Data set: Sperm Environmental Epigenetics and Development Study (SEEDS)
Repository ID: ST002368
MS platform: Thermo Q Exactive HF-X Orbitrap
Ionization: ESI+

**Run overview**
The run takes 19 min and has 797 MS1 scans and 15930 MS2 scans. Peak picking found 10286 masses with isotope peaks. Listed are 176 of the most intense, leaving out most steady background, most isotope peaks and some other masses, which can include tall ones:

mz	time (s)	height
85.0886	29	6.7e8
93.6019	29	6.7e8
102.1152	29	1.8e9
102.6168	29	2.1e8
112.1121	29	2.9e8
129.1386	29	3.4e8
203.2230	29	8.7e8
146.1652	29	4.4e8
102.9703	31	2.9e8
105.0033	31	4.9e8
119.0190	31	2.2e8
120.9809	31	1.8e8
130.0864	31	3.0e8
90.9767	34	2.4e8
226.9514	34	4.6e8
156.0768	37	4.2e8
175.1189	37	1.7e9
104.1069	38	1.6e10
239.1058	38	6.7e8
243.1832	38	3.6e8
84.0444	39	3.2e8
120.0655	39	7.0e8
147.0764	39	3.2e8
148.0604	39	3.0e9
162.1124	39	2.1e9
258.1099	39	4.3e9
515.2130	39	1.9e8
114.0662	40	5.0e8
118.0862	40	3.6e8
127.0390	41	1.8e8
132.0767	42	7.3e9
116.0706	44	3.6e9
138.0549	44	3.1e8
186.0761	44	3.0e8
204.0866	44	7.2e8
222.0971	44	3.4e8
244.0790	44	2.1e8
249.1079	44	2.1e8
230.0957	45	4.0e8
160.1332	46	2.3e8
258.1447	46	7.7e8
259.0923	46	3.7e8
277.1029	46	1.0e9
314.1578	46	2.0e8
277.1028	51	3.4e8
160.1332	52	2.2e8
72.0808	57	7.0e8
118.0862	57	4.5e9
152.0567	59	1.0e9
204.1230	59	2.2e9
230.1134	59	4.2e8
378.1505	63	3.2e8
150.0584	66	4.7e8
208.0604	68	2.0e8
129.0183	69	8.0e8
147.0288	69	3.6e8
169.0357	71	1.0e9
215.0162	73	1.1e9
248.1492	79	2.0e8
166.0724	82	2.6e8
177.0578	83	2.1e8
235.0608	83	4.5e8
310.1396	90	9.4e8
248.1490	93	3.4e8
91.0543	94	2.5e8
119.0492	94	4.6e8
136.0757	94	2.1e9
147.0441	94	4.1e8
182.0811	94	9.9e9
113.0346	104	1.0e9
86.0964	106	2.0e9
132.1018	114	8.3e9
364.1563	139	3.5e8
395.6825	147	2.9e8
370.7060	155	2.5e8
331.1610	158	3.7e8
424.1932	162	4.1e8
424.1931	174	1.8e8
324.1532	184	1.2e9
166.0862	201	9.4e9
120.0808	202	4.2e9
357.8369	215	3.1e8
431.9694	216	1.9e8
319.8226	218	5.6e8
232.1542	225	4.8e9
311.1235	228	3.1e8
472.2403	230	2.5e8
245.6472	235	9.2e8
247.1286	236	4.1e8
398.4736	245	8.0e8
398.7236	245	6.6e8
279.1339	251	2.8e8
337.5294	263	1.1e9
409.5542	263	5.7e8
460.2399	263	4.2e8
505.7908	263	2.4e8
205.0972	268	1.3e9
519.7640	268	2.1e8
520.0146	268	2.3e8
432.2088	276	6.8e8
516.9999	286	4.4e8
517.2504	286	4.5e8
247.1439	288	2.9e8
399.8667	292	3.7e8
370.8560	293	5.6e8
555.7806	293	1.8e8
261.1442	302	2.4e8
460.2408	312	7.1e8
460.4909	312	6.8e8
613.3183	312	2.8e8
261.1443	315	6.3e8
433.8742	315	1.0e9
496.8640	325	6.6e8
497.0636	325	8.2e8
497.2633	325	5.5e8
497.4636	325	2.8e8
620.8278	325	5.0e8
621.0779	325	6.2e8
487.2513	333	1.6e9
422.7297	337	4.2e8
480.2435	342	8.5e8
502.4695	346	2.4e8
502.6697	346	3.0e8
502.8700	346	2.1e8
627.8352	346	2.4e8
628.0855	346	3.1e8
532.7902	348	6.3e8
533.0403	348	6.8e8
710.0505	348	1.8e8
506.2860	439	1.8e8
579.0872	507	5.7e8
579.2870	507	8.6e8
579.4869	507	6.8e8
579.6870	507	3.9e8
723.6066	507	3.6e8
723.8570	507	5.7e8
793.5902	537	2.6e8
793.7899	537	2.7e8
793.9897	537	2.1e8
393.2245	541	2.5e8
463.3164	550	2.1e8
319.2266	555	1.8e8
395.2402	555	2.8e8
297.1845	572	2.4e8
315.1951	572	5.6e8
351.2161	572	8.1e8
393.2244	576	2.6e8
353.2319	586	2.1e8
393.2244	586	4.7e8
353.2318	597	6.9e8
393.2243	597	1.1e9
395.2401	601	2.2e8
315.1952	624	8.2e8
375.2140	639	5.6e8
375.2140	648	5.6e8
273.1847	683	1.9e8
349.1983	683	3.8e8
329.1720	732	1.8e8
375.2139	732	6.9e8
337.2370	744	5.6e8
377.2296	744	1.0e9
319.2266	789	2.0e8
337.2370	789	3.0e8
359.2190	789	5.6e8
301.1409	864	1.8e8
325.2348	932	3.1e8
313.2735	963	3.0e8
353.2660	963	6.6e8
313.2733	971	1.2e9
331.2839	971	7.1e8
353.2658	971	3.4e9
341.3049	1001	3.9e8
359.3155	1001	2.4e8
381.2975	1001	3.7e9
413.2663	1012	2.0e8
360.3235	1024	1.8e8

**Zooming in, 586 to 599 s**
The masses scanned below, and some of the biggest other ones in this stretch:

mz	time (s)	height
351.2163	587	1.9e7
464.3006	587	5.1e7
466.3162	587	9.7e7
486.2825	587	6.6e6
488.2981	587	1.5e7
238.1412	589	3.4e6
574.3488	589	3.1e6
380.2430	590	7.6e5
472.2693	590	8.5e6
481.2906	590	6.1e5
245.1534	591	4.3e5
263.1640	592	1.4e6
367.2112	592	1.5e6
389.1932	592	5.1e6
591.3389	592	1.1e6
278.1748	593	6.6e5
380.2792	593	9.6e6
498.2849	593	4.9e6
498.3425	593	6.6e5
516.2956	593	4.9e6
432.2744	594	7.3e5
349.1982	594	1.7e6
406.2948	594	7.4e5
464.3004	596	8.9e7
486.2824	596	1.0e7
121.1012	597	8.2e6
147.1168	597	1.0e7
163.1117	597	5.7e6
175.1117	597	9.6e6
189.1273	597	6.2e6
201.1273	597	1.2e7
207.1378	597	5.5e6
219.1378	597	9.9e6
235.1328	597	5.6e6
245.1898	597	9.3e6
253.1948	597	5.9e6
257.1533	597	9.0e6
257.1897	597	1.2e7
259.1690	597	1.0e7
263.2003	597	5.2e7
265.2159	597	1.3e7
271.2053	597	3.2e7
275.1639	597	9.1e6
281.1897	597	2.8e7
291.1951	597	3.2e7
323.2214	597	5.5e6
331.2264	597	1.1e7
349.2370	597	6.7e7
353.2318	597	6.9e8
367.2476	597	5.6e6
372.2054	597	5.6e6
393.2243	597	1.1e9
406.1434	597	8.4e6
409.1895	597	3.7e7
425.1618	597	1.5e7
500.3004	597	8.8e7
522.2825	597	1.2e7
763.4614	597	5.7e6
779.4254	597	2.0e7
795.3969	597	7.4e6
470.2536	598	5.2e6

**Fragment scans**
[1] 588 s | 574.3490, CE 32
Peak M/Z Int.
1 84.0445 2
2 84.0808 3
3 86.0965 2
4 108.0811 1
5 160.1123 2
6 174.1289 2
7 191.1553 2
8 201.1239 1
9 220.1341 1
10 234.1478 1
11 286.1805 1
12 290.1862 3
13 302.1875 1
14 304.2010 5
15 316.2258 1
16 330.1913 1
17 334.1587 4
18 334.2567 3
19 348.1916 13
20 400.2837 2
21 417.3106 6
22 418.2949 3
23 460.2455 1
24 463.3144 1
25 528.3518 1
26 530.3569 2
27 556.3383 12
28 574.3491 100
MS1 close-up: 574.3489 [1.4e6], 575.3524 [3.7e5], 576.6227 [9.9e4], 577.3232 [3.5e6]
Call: Tentative composition C31H48N3O7+.
Ranked candidates for C31H47N3O7 [M+H]+: C=C(C)CC(O)C(=O)N(C)C(C=O)(C(=O)C(N)CC(C)C)C(C(=O)CCN)(C(=O)C(O)CC(C)C)c1ccccc1 (0.21) | something else (0.79)
Fragment ions: 84.0445 = C4H6NO+ | 84.0808 = C5H10N+ | 86.0965 = C5H12N+ | 108.0811 = C7H10N+ | 160.1123 = C11H14N+ | 191.1553 = C12H19N2+ | 201.1239 = C9H17N2O3+ | 220.1341 = C13H18NO2+ | 286.1805 = C18H24NO2+ | 290.1862 = C16H24N3O2+ | 330.1913 = C16H28NO6+ | 348.1916 = C18H26N3O4+ | 400.2837 = C25H38NO3+ | 417.3106 = C25H41N2O3+ | 418.2949 = C25H40NO4+ | 460.2455 = C24H34N3O6+ | 556.3383 = C31H46N3O6+ loss of H2O | 574.3491 = C31H48N3O7+ (precursor)

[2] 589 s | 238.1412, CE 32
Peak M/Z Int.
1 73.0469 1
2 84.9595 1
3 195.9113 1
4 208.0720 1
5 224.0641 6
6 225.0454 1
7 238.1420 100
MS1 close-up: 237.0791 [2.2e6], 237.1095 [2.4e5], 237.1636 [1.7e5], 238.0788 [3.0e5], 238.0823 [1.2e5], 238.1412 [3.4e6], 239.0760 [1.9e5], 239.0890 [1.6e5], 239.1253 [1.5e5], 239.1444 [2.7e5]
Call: The ion is C11H21NNaO3+. Another ion of the same compound would help confirm this.

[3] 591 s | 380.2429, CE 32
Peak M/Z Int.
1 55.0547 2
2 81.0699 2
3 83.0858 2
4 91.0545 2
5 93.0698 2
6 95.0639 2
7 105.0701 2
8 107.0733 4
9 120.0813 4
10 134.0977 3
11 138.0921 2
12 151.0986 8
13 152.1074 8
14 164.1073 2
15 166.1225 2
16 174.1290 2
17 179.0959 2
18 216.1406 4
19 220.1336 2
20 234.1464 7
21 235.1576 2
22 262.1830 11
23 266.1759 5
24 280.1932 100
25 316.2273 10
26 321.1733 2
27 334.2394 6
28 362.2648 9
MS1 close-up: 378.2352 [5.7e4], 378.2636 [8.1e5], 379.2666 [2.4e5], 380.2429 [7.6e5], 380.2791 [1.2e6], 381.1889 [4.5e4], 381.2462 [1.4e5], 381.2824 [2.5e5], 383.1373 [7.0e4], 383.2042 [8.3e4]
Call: The ion is C21H34NO5+. The spectrum may be mixed.

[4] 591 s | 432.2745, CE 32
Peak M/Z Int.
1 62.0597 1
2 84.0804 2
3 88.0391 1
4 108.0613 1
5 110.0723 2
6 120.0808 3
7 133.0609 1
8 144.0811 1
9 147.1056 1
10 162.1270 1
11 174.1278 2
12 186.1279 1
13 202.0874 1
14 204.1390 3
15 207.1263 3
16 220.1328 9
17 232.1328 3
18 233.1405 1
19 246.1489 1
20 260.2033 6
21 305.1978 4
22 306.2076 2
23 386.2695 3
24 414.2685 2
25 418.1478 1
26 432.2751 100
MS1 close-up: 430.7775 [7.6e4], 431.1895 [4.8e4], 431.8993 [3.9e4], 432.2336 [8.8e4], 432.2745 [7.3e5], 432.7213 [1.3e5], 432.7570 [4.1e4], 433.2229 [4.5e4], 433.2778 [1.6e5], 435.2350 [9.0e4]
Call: Tentative composition C25H38NO5+.
Fragment ions: 62.0597 = C2H8NO+ | 84.0804 = C5H10N+ | 88.0391 = C3H6NO2+ | 120.0808 = C8H10N+ | 144.0811 = C10H10N+ | 162.1270 = C11H16N+ | 174.1278 = C12H16N+ | 186.1279 = C13H16N+ | 202.0874 = C12H12NO2+ | 204.1390 = C13H18NO+ | 207.1263 = C12H17NO2+• | 220.1328 = C13H18NO2+ | 232.1328 = C14H18NO2+ | 233.1405 = C14H19NO2+• | 246.1489 = C15H20NO2+ | 305.1978 = C18H27NO3+• | 306.2076 = C18H28NO3+ | 386.2695 = C24H36NO3+ loss of CH2O2 | 432.2751 = C25H38NO5+ (precursor)

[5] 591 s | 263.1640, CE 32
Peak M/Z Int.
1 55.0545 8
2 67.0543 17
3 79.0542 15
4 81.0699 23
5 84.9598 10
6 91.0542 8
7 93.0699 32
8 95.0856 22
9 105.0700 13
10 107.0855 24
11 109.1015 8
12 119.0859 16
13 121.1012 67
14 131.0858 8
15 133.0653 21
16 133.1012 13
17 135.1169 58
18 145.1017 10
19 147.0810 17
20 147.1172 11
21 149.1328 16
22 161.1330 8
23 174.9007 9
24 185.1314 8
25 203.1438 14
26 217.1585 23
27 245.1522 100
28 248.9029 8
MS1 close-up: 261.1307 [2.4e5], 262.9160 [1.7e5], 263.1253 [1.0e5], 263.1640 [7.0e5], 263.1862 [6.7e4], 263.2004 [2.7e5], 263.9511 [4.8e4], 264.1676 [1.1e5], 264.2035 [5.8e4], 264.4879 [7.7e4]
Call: The ion is C16H23O3+.
Fragment ions: 55.0545 = C4H7+ | 67.0543 = C5H7+ | 79.0542 = C6H7+ | 81.0699 = C6H9+ | 91.0542 = C7H7+ | 93.0699 = C7H9+ | 95.0856 = C7H11+ | 105.0700 = C8H9+ | 107.0855 = C8H11+ | 109.1015 = C8H13+ | 119.0859 = C9H11+ | 121.1012 = C9H13+ | 131.0858 = C10H11+ | 133.0653 = C9H9O+ | 133.1012 = C10H13+ | 135.1169 = C10H15+ | 145.1017 = C11H13+ | 147.0810 = C10H11O+ | 147.1172 = C11H15+ | 149.1328 = C11H17+ | 161.1330 = C12H17+ | 203.1438 = C14H19O+ loss of C2H4O2 | 217.1585 = C15H21O+ loss of CH2O2

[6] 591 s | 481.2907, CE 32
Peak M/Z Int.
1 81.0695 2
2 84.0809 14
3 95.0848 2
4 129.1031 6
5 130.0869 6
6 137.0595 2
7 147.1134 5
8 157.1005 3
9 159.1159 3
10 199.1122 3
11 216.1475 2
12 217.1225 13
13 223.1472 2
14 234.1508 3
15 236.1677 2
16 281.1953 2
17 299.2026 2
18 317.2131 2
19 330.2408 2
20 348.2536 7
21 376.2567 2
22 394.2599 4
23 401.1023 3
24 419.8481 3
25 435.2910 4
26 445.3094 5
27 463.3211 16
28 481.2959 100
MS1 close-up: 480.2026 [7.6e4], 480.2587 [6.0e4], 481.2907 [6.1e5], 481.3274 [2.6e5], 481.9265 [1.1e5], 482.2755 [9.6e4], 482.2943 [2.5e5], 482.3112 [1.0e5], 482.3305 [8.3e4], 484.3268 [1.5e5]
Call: By mass alone: 147.1134 C6H15N2O2+, 130.0869 C6H12NO2+, 84.0809 C5H10N+, 81.0695 C6H9+. Often a marker: 84.0809 (lysine or pipecolate immonium); isomers are possible.

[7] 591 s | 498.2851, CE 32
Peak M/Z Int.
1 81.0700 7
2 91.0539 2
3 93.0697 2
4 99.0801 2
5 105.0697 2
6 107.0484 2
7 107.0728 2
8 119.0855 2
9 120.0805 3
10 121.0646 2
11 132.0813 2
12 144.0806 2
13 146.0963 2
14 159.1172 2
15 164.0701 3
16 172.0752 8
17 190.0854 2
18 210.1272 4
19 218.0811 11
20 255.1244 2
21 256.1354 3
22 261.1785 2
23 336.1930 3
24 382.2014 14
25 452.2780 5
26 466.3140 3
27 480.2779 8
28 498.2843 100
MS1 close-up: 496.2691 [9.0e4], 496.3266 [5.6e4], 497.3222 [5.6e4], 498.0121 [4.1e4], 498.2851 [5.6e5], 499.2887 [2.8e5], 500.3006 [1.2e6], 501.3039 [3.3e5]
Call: The ion is C29H40NO6+.
Fragment ions: 81.0700 = C6H9+ | 91.0539 = C7H7+ | 93.0697 = C7H9+ | 99.0801 = C6H11O+ | 105.0697 = C8H9+ | 107.0484 = C7H7O+ | 107.0728 = C7H9N+• | 119.0855 = C9H11+ | 120.0805 = C8H10N+ | 121.0646 = C8H9O+ | 132.0813 = C9H10N+ | 144.0806 = C10H10N+ | 146.0963 = C10H12N+ | 159.1172 = C12H15+ | 164.0701 = C9H10NO2+ | 172.0752 = C11H10NO+ | 190.0854 = C11H12NO2+ | 210.1272 = C15H16N+ | 218.0811 = C12H12NO3+ | 336.1930 = C19H28O5+• | 382.2014 = C23H28NO4+ | 498.2843 = C29H40NO6+ (precursor)

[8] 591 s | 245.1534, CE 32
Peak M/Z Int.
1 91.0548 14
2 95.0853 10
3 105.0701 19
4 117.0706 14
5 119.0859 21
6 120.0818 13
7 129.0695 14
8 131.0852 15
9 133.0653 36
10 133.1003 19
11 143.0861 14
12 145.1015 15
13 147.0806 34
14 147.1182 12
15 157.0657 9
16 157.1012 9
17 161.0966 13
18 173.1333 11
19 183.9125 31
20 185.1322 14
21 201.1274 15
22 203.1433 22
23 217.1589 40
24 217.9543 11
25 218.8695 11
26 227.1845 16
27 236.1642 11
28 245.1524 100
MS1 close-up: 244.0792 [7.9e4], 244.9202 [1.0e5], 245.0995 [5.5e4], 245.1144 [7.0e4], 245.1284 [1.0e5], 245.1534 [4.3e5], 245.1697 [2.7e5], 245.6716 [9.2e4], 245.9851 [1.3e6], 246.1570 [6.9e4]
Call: Neutral losses: CO to 217.1589, C2H2O to 203.1433, C2H4O2 to 185.1322. By mass alone: 157.1012 C12H13+, 145.1015 C11H13+, 143.0861 C11H11+, 131.0852 C10H11+, 129.0695 C10H9+, 119.0859 C9H11+, 105.0701 C8H9+, 95.0853 C7H11+, 91.0548 C7H7+. Often a marker: 91.0548 (benzyl or tropylium); isomers are possible. The spectrum may be mixed.

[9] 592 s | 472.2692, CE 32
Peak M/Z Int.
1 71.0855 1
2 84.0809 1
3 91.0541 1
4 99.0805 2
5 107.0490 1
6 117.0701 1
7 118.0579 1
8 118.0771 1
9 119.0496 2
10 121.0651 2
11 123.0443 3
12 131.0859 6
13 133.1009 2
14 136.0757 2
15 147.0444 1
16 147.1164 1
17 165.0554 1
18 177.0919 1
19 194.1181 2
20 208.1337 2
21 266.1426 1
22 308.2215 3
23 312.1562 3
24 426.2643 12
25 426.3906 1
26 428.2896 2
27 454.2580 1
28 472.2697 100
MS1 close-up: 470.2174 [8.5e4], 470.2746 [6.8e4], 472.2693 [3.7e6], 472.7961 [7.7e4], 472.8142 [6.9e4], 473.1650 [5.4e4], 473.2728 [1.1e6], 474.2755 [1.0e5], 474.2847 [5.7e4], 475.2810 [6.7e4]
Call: The ion is C27H38NO6+.
Fragment ions: 71.0855 = C5H11+ | 84.0809 = C5H10N+ | 91.0541 = C7H7+ | 99.0805 = C6H11O+ | 107.0490 = C7H7O+ | 117.0701 = C9H9+ | 119.0496 = C8H7O+ | 121.0651 = C8H9O+ | 123.0443 = C7H7O2+ | 131.0859 = C10H11+ | 133.1009 = C10H13+ | 136.0757 = C8H10NO+ | 147.0444 = C9H7O2+ | 147.1164 = C11H15+ | 165.0554 = C9H9O3+ | 177.0919 = C11H13O2+ | 194.1181 = C11H16NO2+ | 208.1337 = C12H18NO2+ | 308.2215 = C18H30NO3+ | 312.1562 = C16H24O6+• | 426.2643 = C26H36NO4+ loss of CH2O2 | 454.2580 = C27H36NO5+ loss of H2O | 472.2697 = C27H38NO6+ (precursor)

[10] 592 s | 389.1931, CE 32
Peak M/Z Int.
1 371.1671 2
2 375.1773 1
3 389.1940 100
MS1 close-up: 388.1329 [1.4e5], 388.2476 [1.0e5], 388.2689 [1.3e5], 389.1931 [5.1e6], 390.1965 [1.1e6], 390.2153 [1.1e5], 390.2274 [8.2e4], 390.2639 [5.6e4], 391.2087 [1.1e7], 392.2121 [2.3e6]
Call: Tentative composition C20H30NaO6+. This scan alone may not settle the call.

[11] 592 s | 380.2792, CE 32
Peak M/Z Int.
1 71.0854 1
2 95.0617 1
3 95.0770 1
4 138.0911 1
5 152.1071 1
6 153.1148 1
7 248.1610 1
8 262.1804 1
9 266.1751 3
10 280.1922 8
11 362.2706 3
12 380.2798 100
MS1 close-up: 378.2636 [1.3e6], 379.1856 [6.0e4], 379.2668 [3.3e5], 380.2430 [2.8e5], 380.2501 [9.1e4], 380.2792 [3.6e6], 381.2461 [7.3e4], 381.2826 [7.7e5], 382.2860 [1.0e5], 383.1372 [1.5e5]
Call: Tentative composition C22H38NO4+.

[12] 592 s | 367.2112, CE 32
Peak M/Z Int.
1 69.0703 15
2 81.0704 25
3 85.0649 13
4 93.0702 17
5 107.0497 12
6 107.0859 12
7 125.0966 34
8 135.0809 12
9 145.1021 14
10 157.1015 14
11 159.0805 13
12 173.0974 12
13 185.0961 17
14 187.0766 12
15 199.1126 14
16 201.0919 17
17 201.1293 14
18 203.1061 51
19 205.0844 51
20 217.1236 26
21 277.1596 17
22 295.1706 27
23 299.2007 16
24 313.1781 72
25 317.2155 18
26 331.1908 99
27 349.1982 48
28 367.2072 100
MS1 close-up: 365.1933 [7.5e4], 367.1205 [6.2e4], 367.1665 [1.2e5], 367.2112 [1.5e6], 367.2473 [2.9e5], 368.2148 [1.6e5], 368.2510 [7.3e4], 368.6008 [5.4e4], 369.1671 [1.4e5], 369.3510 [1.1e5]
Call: Neutral losses: 2 H2O to 331.1908. By mass alone: 157.1015 C12H13+, 135.0809 C9H11O+, 125.0966 C8H13O+, 107.0859 C8H11+, 107.0497 C7H7O+, 93.0702 C7H9+, 85.0649 C5H9O+, 81.0704 C6H9+, 69.0703 C5H9+.

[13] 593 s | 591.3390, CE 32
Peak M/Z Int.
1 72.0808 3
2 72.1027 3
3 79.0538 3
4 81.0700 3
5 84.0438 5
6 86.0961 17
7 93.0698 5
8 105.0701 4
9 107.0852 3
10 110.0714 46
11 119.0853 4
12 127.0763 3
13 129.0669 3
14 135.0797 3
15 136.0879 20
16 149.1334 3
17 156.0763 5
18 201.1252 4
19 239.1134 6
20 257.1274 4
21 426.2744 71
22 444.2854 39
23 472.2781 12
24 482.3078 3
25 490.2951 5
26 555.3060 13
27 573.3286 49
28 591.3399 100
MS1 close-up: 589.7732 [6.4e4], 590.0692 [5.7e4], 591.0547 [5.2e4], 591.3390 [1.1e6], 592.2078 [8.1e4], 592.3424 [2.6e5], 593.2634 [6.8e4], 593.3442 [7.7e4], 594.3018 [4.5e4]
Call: Neutral losses: H2O to 573.3286. By mass alone: 156.0763 C6H10N3O2+, 119.0853 C9H11+, 110.0714 C5H8N3+, 105.0701 C8H9+, 93.0698 C7H9+, 86.0961 C5H12N+. Often a marker: 110.0714 (histidine immonium), 86.0961 (leucine or isoleucine immonium); isomers are possible. Formula candidates: C30H47N4O8+ 0.47.

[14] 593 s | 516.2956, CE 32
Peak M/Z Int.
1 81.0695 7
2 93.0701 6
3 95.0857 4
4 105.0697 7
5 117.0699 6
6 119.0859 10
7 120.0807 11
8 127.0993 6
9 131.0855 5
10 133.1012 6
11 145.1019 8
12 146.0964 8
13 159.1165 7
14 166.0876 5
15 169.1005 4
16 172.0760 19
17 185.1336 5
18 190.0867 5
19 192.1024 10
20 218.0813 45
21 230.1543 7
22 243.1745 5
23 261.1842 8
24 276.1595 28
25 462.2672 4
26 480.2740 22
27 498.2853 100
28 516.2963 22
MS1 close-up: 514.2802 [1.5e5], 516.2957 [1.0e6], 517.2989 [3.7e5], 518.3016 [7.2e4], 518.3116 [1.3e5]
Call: The ion is C29H42NO7+.
Fragment ions: 81.0695 = C6H9+ | 93.0701 = C7H9+ | 95.0857 = C7H11+ | 105.0697 = C8H9+ | 117.0699 = C9H9+ | 119.0859 = C9H11+ | 120.0807 = C8H10N+ | 131.0855 = C10H11+ | 133.1012 = C10H13+ | 145.1019 = C11H13+ | 146.0964 = C10H12N+ | 159.1165 = C12H15+ | 169.1005 = C13H13+ | 172.0760 = C11H10NO+ | 190.0867 = C11H12NO2+ | 192.1024 = C11H14NO2+ | 218.0813 = C12H12NO3+ | 230.1543 = C15H20NO+ | 243.1745 = C17H23O+ | 261.1842 = C17H25O2+ | 276.1595 = C16H22NO3+ | 480.2740 = C29H38NO5+ loss of 2 H2O | 498.2853 = C29H40NO6+ loss of H2O | 516.2963 = C29H42NO7+ (precursor)

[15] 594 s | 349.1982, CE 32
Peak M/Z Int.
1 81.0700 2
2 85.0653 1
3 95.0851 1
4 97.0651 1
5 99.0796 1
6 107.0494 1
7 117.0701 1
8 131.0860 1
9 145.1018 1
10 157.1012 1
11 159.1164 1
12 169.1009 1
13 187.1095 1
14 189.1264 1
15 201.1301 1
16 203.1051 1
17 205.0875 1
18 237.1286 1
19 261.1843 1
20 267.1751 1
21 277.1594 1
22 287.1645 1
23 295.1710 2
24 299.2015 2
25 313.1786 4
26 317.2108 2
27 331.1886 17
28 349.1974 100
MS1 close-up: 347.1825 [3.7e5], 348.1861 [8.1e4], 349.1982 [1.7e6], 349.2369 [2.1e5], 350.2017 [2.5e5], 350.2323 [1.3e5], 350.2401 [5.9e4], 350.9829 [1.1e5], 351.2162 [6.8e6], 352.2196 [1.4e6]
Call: Ion C18H30NaO5+, likely [M+Na]+ of C18H30O5; structure open.
Fragment ions: 81.0700 = C6H9+ | 85.0653 = C5H9O+ | 95.0851 = C7H11+ | 97.0651 = C6H9O+ | 99.0796 = C6H11O+ | 107.0494 = C7H7O+ | 117.0701 = C9H9+ | 131.0860 = C10H11+ | 145.1018 = C11H13+ | 159.1164 = C12H15+ | 169.1009 = C13H13+ | 187.1095 = C11H16NaO+ | 203.1051 = C11H16NaO2+ | 261.1843 = C17H25O2+ | 331.1886 = C18H28NaO4+ loss of H2O | 349.1974 = C18H30NaO5+ (precursor)

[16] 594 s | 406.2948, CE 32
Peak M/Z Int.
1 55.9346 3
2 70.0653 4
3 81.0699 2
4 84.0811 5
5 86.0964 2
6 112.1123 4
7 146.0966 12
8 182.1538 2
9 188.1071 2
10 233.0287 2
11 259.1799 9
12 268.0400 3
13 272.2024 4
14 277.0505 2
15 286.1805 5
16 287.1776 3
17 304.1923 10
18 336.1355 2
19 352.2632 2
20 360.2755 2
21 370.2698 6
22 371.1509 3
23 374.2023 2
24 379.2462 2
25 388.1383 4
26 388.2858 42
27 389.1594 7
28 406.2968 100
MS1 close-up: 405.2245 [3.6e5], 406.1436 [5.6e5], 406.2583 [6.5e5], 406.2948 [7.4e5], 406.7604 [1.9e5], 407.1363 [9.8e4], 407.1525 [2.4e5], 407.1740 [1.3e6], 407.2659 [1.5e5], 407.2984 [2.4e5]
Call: The ion is C24H40NO4+.
Fragment ions: 70.0653 = C4H8N+ | 81.0699 = C6H9+ | 84.0811 = C5H10N+ | 86.0964 = C5H12N+ | 112.1123 = C7H14N+ | 146.0966 = C10H12N+ | 182.1538 = C11H20NO+ | 188.1071 = C12H14NO+ | 352.2632 = C24H34NO+ loss of 3 H2O | 388.2858 = C24H38NO3+ loss of H2O | 406.2968 = C24H40NO4+ (precursor)

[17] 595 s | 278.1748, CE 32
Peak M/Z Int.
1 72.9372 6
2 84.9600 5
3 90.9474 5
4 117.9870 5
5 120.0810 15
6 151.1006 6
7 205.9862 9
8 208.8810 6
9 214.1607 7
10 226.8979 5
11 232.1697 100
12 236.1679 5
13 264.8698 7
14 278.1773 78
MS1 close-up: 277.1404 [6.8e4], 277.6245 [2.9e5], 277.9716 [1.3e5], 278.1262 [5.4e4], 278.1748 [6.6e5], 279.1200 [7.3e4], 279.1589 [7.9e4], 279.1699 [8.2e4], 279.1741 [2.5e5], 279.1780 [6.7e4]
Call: Neutral losses: CH2O2 to 232.1697. Formula candidates: C16H24NO3+ 0.59. Top candidate: [M+H]+ of C16H23NO3. Assuming C16H24NO3+: peaks explained: 232.1697 C15H22NO+, 120.0810 C8H10N+.

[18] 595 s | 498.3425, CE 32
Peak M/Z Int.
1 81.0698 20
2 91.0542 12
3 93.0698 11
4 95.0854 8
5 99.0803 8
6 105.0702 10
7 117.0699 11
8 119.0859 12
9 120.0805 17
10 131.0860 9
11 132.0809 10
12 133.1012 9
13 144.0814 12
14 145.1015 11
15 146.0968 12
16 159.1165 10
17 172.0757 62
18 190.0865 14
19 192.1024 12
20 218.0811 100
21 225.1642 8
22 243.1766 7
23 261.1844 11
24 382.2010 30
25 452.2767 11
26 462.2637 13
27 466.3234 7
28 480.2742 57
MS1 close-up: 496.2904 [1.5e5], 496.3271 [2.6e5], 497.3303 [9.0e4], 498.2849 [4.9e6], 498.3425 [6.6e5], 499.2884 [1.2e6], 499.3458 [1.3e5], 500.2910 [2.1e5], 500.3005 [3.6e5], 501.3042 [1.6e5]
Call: Tentative composition C27H48NO7+. The spectrum may be mixed.
Fragment ions: 81.0698 = C6H9+ | 91.0542 = C7H7+ | 93.0698 = C7H9+ | 95.0854 = C7H11+ | 99.0803 = C6H11O+ | 105.0702 = C8H9+ | 117.0699 = C9H9+ | 119.0859 = C9H11+ | 120.0805 = C8H10N+ | 131.0860 = C10H11+ | 132.0809 = C9H10N+ | 133.1012 = C10H13+ | 144.0814 = C10H10N+ | 145.1015 = C11H13+ | 146.0968 = C10H12N+ | 159.1165 = C12H15+ | 172.0757 = C11H10NO+ | 190.0865 = C11H12NO2+ | 192.1024 = C11H14NO2+ | 218.0811 = C12H12NO3+ | 225.1642 = C17H21+ | 261.1844 = C17H25O2+ | 452.2767 = C25H40O7+•

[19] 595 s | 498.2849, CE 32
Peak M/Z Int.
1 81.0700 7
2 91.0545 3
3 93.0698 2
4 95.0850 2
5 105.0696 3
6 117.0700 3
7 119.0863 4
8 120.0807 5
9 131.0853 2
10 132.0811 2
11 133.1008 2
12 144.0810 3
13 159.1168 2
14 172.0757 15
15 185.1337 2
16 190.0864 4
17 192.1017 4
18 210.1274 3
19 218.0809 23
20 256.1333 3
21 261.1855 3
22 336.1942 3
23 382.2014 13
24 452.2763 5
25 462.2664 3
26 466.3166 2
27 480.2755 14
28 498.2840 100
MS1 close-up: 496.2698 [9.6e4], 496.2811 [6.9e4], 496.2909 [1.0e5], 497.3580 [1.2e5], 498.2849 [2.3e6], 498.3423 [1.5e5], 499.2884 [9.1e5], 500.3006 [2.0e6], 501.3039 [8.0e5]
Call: The ion is C29H40NO6+.
Fragment ions: 81.0700 = C6H9+ | 91.0545 = C7H7+ | 93.0698 = C7H9+ | 95.0850 = C7H11+ | 105.0696 = C8H9+ | 117.0700 = C9H9+ | 119.0863 = C9H11+ | 120.0807 = C8H10N+ | 131.0853 = C10H11+ | 132.0811 = C9H10N+ | 133.1008 = C10H13+ | 144.0810 = C10H10N+ | 159.1168 = C12H15+ | 172.0757 = C11H10NO+ | 190.0864 = C11H12NO2+ | 192.1017 = C11H14NO2+ | 210.1274 = C15H16N+ | 218.0809 = C12H12NO3+ | 256.1333 = C16H18NO2+ | 261.1855 = C17H25O2+ | 336.1942 = C19H28O5+• | 382.2014 = C23H28NO4+ | 480.2755 = C29H38NO5+ loss of H2O | 498.2840 = C29H40NO6+ (precursor)

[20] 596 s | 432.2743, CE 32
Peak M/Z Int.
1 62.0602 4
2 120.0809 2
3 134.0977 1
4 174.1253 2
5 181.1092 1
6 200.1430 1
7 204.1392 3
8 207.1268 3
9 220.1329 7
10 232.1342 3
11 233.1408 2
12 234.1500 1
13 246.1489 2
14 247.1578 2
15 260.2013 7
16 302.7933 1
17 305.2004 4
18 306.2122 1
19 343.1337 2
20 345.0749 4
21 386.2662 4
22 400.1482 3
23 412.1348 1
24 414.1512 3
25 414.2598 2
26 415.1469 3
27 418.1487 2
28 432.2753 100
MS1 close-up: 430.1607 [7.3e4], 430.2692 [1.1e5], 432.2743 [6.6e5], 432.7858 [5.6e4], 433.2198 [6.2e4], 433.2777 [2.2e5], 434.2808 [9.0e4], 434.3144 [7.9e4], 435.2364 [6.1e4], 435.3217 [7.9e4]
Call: Tentative composition C25H38NO5+.
Fragment ions: 62.0602 = C2H8NO+ | 120.0809 = C8H10N+ | 181.1092 = C10H15NO2+• | 200.1430 = C14H18N+ | 204.1392 = C13H18NO+ | 220.1329 = C13H18NO2+ | 232.1342 = C14H18NO2+ | 233.1408 = C14H19NO2+• | 234.1500 = C14H20NO2+ | 246.1489 = C15H20NO2+ | 247.1578 = C15H21NO2+• | 260.2013 = C17H26NO+ | 432.2753 = C25H38NO5+ (precursor)

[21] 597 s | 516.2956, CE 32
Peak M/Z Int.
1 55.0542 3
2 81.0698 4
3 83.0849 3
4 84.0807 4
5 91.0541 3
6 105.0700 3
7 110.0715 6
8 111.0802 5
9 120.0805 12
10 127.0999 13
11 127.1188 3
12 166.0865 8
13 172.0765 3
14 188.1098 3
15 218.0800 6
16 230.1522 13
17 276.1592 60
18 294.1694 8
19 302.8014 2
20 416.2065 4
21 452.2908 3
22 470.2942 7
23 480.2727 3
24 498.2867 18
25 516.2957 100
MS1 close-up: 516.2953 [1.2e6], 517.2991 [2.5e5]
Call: Tentative composition C29H42NO7+.
Fragment ions: 55.0542 = C4H7+ | 81.0698 = C6H9+ | 83.0849 = C6H11+ | 84.0807 = C5H10N+ | 91.0541 = C7H7+ | 105.0700 = C8H9+ | 111.0802 = C7H11O+ | 120.0805 = C8H10N+ | 166.0865 = C9H12NO2+ | 172.0765 = C11H10NO+ | 276.1592 = C16H22NO3+ | 294.1694 = C16H24NO4+ | 416.2065 = C23H30NO6+ | 498.2867 = C29H40NO6+ loss of H2O | 516.2957 = C29H42NO7+ (precursor)

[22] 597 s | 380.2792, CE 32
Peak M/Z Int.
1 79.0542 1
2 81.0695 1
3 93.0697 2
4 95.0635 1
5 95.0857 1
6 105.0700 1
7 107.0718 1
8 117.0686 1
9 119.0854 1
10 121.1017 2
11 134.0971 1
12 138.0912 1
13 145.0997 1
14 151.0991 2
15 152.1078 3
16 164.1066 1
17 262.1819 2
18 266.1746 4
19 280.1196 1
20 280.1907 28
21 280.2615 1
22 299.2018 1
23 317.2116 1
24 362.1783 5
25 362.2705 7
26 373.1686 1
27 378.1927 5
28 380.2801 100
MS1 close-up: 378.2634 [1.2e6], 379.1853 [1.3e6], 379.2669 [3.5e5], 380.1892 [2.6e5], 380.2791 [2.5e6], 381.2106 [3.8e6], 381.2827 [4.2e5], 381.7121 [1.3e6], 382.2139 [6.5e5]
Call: The ion is C22H38NO4+.
Fragment ions: 81.0695 = C6H9+ | 93.0697 = C7H9+ | 105.0700 = C8H9+ | 121.1017 = C9H13+ | 152.1078 = C9H14NO+ | 266.1746 = C15H24NO3+ | 280.1907 = C16H26NO3+ | 299.2018 = C20H27O2+ | 362.2705 = C22H36NO3+ loss of H2O | 380.2801 = C22H38NO4+ (precursor)

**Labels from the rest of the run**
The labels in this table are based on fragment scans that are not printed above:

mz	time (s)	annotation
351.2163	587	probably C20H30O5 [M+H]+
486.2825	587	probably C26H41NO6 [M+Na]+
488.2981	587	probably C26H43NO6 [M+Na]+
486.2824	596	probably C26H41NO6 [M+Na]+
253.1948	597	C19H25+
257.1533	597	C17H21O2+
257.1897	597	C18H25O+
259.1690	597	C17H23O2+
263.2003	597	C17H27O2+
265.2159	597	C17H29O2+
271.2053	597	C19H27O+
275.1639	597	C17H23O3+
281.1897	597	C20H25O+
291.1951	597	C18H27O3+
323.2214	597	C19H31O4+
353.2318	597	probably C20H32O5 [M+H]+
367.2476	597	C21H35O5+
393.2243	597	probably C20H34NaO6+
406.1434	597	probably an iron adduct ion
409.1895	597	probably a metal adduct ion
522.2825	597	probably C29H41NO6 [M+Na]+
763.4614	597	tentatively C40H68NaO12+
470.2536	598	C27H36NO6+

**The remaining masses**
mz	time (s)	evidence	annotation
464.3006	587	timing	probably [M+H]+ of the molecule that gives 486.2825 (C26H41NO6)
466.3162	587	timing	probably [M+H]+ of the molecule that gives 488.2981 (C26H43NO6)
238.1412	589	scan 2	probably C11H21NNaO3+
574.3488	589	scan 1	tentatively C31H48N3O7+
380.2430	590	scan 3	probably C21H34NO5+ (the spectrum may be mixed)
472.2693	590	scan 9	C27H38NO6+
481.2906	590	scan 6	no label
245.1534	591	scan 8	no label
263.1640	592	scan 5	C16H23O3+
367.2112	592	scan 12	no label
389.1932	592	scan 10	tentatively C20H30NaO6+
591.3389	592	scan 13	no label
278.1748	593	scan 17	no label
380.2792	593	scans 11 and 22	tentatively C22H38NO4+
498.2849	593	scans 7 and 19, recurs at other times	C29H40NO6+ (perhaps background, or a peak's tail)
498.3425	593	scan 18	tentatively C27H48NO7+ (the spectrum may be mixed)
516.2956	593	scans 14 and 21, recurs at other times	C29H42NO7+ (perhaps background, or a peak's tail)
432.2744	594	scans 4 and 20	tentatively C25H38NO5+
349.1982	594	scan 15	probably C18H30O5 [M+Na]+
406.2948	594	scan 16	C24H40NO4+
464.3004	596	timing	probably [M+H]+ of the molecule that gives 486.2824 (C26H41NO6)
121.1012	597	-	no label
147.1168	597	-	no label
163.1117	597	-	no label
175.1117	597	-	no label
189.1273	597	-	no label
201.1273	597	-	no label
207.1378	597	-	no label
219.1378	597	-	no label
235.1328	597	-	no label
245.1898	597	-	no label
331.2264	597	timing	probably [M+H-2H2O]+ of the molecule that gives 367.2476 (C21H34O5)
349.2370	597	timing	probably [M+H-H2O]+ of the molecule that gives 367.2476 (C21H34O5)
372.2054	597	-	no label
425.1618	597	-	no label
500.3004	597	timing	probably [M+H]+ of the molecule that gives 522.2825 (C29H41NO6)
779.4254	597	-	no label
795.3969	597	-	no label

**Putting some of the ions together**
- At 587 s, 2 masses probably come from one molecule, C26H43NO6: 488.2981 [M+Na]+ and 466.3162 [M+H]+.
- At 587 s, 2 masses probably come from one molecule, C26H41NO6: 486.2825 [M+Na]+ and 464.3006 [M+H]+.
- At 596 s, 2 masses probably come from one molecule, C26H41NO6: 486.2824 [M+Na]+ and 464.3004 [M+H]+.
- At 597 s, 2 masses probably come from one molecule, C29H41NO6: 522.2825 [M+Na]+ and 500.3004 [M+H]+.
- At 597 s, 3 masses probably come from one molecule, C21H34O5: 367.2476 [M+H]+, 349.2370 [M+H-H2O]+ and 331.2264 [M+H-2H2O]+.